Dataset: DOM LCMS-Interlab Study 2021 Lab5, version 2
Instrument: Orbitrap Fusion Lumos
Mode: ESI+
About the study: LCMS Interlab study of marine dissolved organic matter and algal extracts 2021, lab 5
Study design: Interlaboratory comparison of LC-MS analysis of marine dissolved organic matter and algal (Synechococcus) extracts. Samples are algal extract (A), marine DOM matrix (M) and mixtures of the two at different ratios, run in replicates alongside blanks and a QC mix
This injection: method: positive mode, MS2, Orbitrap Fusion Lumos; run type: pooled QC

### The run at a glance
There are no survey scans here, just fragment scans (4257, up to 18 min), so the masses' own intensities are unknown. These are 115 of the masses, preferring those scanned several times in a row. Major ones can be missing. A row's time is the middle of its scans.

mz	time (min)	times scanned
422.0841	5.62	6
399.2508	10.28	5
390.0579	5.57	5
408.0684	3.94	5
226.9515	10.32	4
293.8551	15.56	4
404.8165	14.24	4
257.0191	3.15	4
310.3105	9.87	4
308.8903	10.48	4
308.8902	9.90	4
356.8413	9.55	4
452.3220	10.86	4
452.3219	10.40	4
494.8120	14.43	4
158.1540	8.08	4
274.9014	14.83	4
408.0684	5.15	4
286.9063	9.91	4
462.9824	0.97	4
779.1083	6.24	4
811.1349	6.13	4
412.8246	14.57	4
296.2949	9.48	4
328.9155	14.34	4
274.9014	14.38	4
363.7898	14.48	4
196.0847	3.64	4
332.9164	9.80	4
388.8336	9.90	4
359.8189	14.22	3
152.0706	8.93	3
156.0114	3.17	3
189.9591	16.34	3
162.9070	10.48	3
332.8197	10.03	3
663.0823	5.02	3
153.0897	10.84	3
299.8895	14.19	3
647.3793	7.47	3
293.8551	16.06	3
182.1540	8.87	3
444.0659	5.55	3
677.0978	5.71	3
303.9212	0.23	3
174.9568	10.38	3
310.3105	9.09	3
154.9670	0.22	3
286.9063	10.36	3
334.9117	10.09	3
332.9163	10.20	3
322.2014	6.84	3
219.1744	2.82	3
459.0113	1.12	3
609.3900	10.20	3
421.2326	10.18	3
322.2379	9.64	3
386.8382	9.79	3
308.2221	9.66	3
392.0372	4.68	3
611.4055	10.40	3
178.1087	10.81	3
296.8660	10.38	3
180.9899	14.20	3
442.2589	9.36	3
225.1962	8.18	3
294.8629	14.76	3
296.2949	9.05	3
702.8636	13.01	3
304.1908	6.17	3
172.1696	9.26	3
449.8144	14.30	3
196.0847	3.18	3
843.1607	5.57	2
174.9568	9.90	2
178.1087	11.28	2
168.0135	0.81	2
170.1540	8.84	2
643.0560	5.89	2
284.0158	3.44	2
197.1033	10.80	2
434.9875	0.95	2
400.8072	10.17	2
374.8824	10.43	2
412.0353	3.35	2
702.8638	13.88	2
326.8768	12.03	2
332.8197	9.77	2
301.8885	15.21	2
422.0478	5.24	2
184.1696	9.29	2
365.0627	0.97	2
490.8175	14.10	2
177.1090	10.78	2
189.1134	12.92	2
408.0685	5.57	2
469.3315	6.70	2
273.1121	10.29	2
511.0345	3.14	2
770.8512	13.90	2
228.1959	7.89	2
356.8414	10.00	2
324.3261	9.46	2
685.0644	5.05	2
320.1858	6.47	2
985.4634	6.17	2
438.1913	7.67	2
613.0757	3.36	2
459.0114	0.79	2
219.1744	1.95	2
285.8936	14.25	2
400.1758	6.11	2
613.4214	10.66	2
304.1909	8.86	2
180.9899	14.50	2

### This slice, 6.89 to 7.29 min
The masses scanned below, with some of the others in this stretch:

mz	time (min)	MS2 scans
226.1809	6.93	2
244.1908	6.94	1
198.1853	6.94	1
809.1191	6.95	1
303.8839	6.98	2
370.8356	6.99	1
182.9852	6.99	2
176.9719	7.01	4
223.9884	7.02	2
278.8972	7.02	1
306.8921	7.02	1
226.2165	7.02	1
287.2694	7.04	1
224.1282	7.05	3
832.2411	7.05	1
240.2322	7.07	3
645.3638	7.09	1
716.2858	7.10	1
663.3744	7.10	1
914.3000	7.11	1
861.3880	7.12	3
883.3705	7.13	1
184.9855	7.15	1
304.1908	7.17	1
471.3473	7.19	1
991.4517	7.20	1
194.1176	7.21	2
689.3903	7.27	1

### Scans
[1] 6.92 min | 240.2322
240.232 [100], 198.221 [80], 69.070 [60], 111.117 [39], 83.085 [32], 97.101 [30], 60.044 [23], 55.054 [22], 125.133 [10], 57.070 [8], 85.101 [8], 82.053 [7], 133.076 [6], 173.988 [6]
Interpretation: Level 3: related to the [M+H-H2O]+ ion of N-(10-hydroxy-10-methylundecyl)acetamide, CC(=O)NCCCCCCCCCC(C)(C)O, with +CH2 (+14.0157 Da). Ion formula C15H30NO+. Most simply one more CH2 (methylated form or homolog), position undetermined. The formula is firmer than the structure.
Peak formulas, by exact mass: 240.232 = C15H30NO+ (precursor) | 198.221 = C13H28N+ (loss of C2H2O) | 125.133 = C9H17+ | 111.117 = C8H15+ | 97.101 = C7H13+ | 85.101 = C6H13+ | 83.085 = C6H11+ | 69.070 = C5H9+ | 60.044 = C2H6NO+ | 57.070 = C4H9+ | 55.054 = C4H7+

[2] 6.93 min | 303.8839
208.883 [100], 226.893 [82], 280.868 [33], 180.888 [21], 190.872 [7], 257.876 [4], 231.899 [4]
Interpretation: Reads as inorganic or metal-containing ion.

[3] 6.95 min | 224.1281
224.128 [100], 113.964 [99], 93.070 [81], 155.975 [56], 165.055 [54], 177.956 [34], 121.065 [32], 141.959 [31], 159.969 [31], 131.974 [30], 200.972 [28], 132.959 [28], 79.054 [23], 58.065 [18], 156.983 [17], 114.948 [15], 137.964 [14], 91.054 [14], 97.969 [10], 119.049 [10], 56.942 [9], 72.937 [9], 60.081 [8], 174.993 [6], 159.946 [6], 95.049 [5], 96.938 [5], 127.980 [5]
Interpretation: Tentative composition C12H18NO3+. Much of the strong signal is not assigned to this ion.

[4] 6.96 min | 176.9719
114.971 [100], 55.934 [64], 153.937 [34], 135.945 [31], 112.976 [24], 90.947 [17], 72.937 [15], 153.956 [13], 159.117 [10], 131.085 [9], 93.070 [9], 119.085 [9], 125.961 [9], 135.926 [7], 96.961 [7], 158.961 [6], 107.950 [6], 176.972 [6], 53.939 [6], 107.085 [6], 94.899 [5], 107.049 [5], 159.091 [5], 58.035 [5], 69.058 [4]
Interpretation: Reads as inorganic or metal-containing ion.

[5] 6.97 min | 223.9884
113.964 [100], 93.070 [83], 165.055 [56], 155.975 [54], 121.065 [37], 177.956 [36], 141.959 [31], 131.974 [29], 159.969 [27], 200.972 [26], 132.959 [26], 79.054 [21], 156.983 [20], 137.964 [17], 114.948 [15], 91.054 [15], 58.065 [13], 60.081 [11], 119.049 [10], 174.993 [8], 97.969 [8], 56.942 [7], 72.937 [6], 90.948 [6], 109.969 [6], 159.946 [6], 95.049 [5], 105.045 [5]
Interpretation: Reads as inorganic or metal-containing ion.

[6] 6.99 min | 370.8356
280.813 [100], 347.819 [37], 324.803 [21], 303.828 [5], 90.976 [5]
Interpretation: Reads as inorganic or metal-containing ion.

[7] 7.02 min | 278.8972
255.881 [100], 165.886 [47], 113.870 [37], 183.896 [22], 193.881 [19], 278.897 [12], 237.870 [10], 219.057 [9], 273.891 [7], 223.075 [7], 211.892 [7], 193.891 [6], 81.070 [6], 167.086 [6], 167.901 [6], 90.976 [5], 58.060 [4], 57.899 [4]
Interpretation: Reads as inorganic or metal-containing ion.

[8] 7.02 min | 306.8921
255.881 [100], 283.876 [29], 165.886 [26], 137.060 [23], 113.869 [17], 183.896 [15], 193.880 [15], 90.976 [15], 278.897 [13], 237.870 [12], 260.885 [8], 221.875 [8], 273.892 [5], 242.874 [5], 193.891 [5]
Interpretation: Reads as inorganic or metal-containing ion.

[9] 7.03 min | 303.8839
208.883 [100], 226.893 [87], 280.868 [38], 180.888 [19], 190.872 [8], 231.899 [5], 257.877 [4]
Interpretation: Reads as inorganic or metal-containing ion.

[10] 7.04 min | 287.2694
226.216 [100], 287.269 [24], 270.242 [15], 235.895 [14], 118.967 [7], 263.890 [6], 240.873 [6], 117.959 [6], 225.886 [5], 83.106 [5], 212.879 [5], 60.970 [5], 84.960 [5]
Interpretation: Ion C16H35N2O2+, likely [M+H]+ of C16H34N2O2; structure open.
Ranked candidates for C16H34N2O2 [M+H]+: N-[2-(2-hydroxyethylamino)ethyl]dodecanamide, CCCCCCCCCCCC(=O)NCCNCCO 0.20 | not listed 0.80
Peak formulas, by exact mass: 287.269 = C16H35N2O2+ (precursor) | 270.242 = C16H32NO2+ (loss of NH3) | 226.216 = C14H28NO+ (loss of C2H7NO)

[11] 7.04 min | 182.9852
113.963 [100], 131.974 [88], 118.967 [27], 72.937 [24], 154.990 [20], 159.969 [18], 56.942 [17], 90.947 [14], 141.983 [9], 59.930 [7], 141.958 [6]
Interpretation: Reads as inorganic or metal-containing ion.

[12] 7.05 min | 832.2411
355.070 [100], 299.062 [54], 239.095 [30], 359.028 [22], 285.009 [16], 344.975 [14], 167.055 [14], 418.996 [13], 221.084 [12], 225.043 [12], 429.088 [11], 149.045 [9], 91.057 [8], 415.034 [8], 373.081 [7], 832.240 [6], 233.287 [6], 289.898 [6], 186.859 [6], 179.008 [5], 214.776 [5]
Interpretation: Reads as siloxane background ion.

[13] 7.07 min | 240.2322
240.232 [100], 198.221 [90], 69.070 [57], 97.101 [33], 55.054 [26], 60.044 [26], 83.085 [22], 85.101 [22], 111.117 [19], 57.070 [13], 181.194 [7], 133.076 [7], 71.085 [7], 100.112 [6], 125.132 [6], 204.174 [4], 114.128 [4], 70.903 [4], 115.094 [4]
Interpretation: Composition C15H30NO+; not identified further.
Peak formulas, by exact mass: 240.232 = C15H30NO+ (precursor) | 198.221 = C13H28N+ (loss of C2H2O) | 181.194 = C13H25+ (loss of C2H5NO) | 125.132 = C9H17+ | 114.128 = C7H16N+ | 111.117 = C8H15+ | 100.112 = C6H14N+ | 97.101 = C7H13+ | 85.101 = C6H13+ | 83.085 = C6H11+ | 71.085 = C5H11+ | 69.070 = C5H9+ | 60.044 = C2H6NO+ | 57.070 = C4H9+ | 55.054 = C4H7+

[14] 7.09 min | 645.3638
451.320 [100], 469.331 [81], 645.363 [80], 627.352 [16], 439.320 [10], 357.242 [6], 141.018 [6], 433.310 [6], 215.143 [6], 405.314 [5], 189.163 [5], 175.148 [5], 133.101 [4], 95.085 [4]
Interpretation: Composition C36H53O10+; not identified further.
Peak formulas, by exact mass: 645.363 = C36H53O10+ (precursor) | 627.352 = C36H51O9+ (loss of H2O) | 469.331 = C30H45O4+ | 451.320 = C30H43O3+ | 439.320 = C29H43O3+ | 433.310 = C30H41O2+ | 405.314 = C29H41O+ | 357.242 = C23H33O3+ | 215.143 = C15H19O+ | 189.163 = C14H21+ | 175.148 = C13H19+ | 141.018 = C6H5O4+ | 133.101 = C10H13+ | 95.085 = C7H11+

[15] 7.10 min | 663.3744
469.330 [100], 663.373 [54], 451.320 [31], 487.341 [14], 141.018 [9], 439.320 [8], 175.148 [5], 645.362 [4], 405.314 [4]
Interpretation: Ion C36H55O11+, likely [M+H]+ of C36H54O11; structure open.
Ranked candidates for C36H54O11 [M+H]+: CC1(C(=O)O)CCC2(C)CCC3(C)C(=CC(=O)C4C5(C)CCC(OC6OC(C(=O)O)C(O)C(O)C6O)C(C)(CO)C5CCC43C)C2C1 (in silico) 0.16 | not listed 0.84
Peak formulas, by exact mass: 663.373 = C36H55O11+ (precursor) | 645.362 = C36H53O10+ (loss of H2O) | 487.341 = C30H47O5+ | 469.330 = C30H45O4+ | 451.320 = C30H43O3+ | 439.320 = C29H43O3+ | 405.314 = C29H41O+ | 175.148 = C13H19+ | 141.018 = C6H5O4+

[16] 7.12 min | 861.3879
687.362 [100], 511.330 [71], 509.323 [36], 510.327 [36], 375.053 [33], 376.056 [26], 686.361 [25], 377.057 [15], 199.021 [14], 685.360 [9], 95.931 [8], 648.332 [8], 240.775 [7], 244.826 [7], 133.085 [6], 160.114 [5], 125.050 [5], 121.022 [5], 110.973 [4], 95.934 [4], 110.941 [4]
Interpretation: Ion C42H62NaO17+, likely [M+Na]+ of C42H62O17; structure open.

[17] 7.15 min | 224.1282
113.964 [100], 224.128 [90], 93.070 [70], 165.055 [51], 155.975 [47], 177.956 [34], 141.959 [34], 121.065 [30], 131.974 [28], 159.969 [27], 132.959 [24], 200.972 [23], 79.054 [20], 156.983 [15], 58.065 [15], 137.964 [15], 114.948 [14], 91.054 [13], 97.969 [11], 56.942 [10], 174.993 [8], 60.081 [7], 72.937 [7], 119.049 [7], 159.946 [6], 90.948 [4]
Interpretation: Tentative composition C12H18NO3+. Much of the strong signal is not assigned to this ion.

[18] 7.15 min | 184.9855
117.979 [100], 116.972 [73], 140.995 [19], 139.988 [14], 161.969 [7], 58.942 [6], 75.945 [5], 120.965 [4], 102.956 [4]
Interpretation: Reads as inorganic or metal-containing ion.

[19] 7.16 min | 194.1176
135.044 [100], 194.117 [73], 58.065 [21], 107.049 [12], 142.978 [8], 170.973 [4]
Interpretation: Ion C11H16NO2+, likely [M]+ of C11H16NO2; structure open.
Ranked candidates for C11H16NO2 [M]+: (4-carboxyphenyl)methyl-trimethylazanium, C[N+](C)(C)Cc1ccc(C(=O)O)cc1 0.57 | (3-carboxyphenyl)methyl-trimethylazanium, C[N+](C)(C)Cc1cccc(C(=O)O)c1 0.06 | not listed 0.37
Peak formulas, by exact mass: 194.117 = C11H16NO2+ (precursor) | 135.044 = C8H7O2+ (loss of C3H9N) | 107.049 = C7H7O+ (loss of C4H9NO) | 58.065 = C3H8N+

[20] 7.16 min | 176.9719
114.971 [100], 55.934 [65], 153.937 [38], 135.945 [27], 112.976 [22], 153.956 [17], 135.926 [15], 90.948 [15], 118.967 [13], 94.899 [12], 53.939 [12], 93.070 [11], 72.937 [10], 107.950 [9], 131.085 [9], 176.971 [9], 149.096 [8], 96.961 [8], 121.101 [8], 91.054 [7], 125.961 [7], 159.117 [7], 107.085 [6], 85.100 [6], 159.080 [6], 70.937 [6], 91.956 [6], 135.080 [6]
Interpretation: Reads as inorganic or metal-containing ion.

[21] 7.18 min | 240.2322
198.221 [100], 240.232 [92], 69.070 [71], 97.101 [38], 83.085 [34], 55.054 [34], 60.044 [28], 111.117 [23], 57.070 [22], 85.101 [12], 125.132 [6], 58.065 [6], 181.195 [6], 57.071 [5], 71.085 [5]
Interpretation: Composition C15H30NO+; not identified further.
Peak formulas, by exact mass: 240.232 = C15H30NO+ (precursor) | 198.221 = C13H28N+ (loss of C2H2O) | 181.195 = C13H25+ (loss of C2H5NO) | 125.132 = C9H17+ | 111.117 = C8H15+ | 97.101 = C7H13+ | 85.101 = C6H13+ | 83.085 = C6H11+ | 71.085 = C5H11+ | 69.070 = C5H9+ | 60.044 = C2H6NO+ | 58.065 = C3H8N+ | 57.070 = C4H9+ | 55.054 = C4H7+

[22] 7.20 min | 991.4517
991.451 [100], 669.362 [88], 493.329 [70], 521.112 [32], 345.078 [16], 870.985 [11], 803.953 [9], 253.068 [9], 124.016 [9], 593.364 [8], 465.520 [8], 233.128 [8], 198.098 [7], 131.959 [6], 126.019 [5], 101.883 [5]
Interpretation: Ion C48H72NaO20+, likely [M+Na]+ of C48H72O20; structure open. Class: Prenol lipids.
Peak formulas, by exact mass: 991.451 = C48H72NaO20+ (precursor) | 593.364 = C31H54NaO9+ | 493.329 = C30H46NaO4+ | 345.078 = C12H18NaO10+ | 253.068 = C10H14NaO6+

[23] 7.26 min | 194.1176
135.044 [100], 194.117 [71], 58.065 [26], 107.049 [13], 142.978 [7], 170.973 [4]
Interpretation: Ion C11H16NO2+, likely [M]+ of C11H16NO2; structure open.
Ranked candidates for C11H16NO2 [M]+: (4-carboxyphenyl)methyl-trimethylazanium, C[N+](C)(C)Cc1ccc(C(=O)O)cc1 0.57 | (3-carboxyphenyl)methyl-trimethylazanium, C[N+](C)(C)Cc1cccc(C(=O)O)c1 0.06 | not listed 0.37
Peak formulas, by exact mass: 194.117 = C11H16NO2+ (precursor) | 135.044 = C8H7O2+ (loss of C3H9N) | 107.049 = C7H7O+ (loss of C4H9NO) | 58.065 = C3H8N+

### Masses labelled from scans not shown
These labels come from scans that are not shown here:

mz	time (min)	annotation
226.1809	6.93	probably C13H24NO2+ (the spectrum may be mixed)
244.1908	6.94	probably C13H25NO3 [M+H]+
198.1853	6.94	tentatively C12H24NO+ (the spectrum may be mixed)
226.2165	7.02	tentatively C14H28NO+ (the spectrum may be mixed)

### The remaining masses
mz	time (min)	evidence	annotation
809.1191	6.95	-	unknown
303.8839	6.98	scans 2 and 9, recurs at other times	probably an inorganic or metal-containing ion (perhaps background, or a peak's tail)
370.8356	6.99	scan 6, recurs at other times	probably an inorganic or metal-containing ion (perhaps background, or a peak's tail)
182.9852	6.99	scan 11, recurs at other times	probably an inorganic or metal-containing ion (perhaps background, or a peak's tail)
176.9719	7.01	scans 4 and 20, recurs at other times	probably an inorganic or metal-containing ion (perhaps background, or a peak's tail)
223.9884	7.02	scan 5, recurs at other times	probably an inorganic or metal-containing ion (perhaps background, or a peak's tail)
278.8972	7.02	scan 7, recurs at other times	probably an inorganic or metal-containing ion (perhaps background, or a peak's tail)
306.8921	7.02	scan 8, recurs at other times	probably an inorganic or metal-containing ion (perhaps background, or a peak's tail)
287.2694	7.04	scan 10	probably C16H34N2O2 [M+H]+
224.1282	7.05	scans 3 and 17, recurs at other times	tentatively C12H18NO3+ (the spectrum may be mixed) (perhaps background, or a peak's tail)
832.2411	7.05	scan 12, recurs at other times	probably a siloxane background ion (perhaps background, or a peak's tail)
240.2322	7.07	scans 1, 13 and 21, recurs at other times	C15H30NO+ (perhaps background, or a peak's tail)
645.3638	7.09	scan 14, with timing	probably [M+H-H2O]+ of the molecule that gives 663.3744 (C36H54O11)
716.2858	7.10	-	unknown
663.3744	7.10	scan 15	probably C36H54O11 [M+H]+
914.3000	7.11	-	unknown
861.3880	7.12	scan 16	probably C42H62O17 [M+Na]+
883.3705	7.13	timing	probably [M+2Na-H]+ of the molecule that gives 861.3880 (C42H62O17)
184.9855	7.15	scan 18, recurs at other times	probably an inorganic or metal-containing ion (perhaps background, or a peak's tail)
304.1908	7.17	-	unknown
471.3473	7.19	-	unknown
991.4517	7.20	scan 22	probably C48H72O20 [M+Na]+
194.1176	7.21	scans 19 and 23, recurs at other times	probably C11H16NO2 [M]+ (perhaps background, or a peak's tail)
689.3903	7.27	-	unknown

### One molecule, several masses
- At 7.10 min, 2 masses probably come from one molecule, C36H54O11: 663.3744 [M+H]+ and 645.3638 [M+H-H2O]+.
- At 7.12 min, 2 masses probably come from one molecule, C42H62O17: 861.3880 [M+Na]+ and 883.3705 [M+2Na-H]+.